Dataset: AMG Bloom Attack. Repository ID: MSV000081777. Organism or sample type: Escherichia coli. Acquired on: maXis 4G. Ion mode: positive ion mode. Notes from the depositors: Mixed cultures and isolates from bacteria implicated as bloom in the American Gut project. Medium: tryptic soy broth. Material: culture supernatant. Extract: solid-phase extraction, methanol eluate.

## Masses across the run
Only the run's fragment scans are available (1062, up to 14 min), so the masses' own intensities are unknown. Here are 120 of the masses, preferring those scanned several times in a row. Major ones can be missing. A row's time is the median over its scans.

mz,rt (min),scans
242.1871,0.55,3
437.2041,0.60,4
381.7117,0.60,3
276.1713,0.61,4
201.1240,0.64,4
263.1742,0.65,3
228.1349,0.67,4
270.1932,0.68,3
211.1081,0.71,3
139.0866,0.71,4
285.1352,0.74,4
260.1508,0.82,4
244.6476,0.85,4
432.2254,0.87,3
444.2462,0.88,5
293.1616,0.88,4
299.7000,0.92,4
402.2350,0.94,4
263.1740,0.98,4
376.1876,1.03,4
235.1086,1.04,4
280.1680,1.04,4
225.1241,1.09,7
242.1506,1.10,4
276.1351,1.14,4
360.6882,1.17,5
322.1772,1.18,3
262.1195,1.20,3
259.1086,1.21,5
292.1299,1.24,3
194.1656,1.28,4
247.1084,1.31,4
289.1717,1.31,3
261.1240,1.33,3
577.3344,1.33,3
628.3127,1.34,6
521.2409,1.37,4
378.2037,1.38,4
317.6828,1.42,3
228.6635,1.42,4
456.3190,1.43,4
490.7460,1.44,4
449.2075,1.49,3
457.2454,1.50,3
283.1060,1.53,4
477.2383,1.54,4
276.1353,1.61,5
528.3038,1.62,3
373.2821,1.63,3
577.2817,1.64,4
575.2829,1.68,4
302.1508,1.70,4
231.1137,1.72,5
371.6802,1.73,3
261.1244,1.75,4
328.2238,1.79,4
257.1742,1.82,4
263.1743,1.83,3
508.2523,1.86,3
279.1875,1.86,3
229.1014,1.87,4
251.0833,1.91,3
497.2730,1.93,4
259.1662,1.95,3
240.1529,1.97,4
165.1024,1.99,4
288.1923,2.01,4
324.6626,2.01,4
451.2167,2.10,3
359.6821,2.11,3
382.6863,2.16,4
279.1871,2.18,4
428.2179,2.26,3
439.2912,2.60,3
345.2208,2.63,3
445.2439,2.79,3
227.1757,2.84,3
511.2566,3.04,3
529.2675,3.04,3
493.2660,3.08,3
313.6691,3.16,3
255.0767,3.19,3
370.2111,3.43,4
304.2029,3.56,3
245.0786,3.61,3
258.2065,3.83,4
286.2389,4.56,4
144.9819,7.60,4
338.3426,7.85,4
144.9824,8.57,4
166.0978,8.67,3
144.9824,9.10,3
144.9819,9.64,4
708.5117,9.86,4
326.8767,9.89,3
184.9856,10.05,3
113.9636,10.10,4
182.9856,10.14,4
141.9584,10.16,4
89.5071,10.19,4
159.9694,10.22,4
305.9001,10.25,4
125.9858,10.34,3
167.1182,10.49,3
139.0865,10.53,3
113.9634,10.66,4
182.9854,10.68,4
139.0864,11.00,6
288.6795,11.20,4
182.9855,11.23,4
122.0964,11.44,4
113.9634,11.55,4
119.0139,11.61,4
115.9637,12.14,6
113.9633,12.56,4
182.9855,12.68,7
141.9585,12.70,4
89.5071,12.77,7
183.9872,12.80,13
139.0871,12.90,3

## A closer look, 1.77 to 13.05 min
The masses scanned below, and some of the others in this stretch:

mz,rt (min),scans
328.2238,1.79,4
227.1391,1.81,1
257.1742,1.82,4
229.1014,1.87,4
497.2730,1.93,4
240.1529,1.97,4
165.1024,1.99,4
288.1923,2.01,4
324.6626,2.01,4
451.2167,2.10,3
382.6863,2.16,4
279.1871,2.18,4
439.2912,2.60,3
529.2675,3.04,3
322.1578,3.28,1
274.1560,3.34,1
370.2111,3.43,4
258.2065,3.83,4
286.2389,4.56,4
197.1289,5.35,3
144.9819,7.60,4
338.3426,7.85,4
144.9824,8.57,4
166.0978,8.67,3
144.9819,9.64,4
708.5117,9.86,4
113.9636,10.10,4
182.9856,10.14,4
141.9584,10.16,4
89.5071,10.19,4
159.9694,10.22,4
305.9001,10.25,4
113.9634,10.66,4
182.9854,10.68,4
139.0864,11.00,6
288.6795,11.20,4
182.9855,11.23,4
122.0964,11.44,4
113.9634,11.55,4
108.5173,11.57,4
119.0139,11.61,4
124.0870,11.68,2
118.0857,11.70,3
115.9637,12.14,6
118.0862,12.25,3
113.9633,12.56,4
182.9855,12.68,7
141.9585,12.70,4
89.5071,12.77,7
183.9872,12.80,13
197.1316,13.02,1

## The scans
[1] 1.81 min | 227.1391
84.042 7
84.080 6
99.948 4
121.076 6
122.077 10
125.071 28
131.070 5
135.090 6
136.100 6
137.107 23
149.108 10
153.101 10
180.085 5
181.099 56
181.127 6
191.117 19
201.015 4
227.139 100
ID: Tentative composition C11H19N2O3+. A better scan would help confirm this.

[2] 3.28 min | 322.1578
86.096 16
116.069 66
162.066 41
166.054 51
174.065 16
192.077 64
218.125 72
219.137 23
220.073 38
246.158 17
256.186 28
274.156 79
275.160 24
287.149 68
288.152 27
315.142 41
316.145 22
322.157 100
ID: Precursor loses CH4S to 274.156. By mass alone: 116.069 C5H10NO2+, 86.096 C5H12N+.

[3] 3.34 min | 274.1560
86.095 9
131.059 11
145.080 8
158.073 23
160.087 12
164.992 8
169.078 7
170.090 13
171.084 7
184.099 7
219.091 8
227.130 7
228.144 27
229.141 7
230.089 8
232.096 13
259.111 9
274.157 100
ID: By mass alone: 86.095 C5H12N+.

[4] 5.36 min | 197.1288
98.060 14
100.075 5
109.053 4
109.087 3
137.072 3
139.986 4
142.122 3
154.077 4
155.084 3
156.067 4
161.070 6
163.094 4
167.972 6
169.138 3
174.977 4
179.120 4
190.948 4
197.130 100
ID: Tentative composition C10H17N2O2+.

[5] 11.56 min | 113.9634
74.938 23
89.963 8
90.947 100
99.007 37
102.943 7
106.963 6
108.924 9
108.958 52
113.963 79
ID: Likely inorganic or metal-containing ion.

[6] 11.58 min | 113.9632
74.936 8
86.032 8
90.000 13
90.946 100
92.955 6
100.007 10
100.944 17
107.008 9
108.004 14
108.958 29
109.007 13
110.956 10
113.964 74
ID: Likely inorganic or metal-containing ion.

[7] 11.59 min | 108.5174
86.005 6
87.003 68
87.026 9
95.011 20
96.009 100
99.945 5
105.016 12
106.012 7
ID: Unknown.

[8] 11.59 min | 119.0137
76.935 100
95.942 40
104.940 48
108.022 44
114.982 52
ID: Likely inorganic or metal-containing ion. A better scan would help confirm this.

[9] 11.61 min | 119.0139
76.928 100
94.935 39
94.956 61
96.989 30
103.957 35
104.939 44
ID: Likely inorganic or metal-containing ion. A better scan would help confirm this.

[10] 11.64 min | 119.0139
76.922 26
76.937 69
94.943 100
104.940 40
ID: Likely inorganic or metal-containing ion. A better scan would help confirm this.

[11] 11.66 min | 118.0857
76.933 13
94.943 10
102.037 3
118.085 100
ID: Tentative composition C5H12NO2+.

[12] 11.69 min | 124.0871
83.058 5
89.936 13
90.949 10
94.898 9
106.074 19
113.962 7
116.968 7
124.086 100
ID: The ion is C6H10N3+. A better scan would help confirm this.

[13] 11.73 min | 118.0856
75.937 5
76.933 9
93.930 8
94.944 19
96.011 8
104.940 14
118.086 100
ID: The ion is C5H12NO2+. A better scan would help confirm this.

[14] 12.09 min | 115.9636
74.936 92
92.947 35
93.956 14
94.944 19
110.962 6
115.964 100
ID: Likely inorganic or metal-containing ion.

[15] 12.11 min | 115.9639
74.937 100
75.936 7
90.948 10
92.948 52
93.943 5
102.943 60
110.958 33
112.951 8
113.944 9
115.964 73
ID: Likely inorganic or metal-containing ion.

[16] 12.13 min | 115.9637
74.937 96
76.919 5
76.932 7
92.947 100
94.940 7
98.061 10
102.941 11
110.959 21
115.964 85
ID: Likely inorganic or metal-containing ion.

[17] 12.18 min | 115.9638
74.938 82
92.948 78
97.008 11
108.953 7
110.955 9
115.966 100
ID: Likely inorganic or metal-containing ion.

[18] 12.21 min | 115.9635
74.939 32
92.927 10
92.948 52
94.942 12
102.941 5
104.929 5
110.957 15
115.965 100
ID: Likely inorganic or metal-containing ion.

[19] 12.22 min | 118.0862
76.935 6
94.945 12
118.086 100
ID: The ion is C5H12NO2+. A better scan would help confirm this.

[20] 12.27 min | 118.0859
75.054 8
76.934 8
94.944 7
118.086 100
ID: Tentative composition C5H12NO2+.

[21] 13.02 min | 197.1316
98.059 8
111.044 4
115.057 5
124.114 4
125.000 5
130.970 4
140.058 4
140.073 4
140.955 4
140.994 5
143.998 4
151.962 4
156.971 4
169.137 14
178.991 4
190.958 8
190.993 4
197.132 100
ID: Precursor loses CO to 169.137.

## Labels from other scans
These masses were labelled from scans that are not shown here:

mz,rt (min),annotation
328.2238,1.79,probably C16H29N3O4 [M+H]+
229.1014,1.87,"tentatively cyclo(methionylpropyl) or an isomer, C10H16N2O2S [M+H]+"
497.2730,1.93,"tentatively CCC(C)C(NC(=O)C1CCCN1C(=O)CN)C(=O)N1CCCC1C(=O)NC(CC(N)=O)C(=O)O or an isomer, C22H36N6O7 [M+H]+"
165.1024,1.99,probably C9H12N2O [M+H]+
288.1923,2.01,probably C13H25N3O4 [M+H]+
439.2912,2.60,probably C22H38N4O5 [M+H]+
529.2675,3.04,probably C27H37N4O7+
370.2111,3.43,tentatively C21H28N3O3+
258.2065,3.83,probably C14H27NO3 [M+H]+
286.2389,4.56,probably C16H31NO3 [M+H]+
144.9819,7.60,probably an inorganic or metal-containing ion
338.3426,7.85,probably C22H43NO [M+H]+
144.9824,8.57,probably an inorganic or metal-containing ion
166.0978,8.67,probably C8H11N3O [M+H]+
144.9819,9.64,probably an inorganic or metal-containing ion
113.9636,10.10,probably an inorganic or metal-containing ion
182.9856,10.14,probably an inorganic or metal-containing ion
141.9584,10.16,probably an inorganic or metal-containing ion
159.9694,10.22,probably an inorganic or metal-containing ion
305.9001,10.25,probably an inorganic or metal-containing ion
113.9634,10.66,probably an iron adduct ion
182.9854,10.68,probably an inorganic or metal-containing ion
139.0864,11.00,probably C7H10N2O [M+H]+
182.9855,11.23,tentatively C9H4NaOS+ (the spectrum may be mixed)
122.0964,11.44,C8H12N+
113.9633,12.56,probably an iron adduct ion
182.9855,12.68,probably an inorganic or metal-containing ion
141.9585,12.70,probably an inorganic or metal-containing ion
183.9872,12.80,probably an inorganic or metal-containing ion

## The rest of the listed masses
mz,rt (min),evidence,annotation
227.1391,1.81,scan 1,tentatively C11H19N2O3+
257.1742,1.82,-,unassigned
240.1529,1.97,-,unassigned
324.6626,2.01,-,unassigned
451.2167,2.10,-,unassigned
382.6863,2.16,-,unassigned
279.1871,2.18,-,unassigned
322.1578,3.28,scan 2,unassigned
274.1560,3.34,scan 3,unassigned
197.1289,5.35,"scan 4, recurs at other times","tentatively C10H17N2O2+ (perhaps background, or a peak's tail)"
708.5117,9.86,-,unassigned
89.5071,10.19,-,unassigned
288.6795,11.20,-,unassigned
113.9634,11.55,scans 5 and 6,probably an inorganic or metal-containing ion
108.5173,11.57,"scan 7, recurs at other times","unassigned (perhaps background, or a peak's tail)"
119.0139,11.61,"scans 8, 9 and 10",probably an inorganic or metal-containing ion
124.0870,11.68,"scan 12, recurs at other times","probably C6H10N3+ (perhaps background, or a peak's tail)"
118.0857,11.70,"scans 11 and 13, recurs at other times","tentatively C5H12NO2+ (perhaps background, or a peak's tail)"
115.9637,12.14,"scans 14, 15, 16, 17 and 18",probably an inorganic or metal-containing ion
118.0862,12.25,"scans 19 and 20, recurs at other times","probably C5H12NO2+ (perhaps background, or a peak's tail)"
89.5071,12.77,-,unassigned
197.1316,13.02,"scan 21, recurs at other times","unassigned (perhaps background, or a peak's tail)"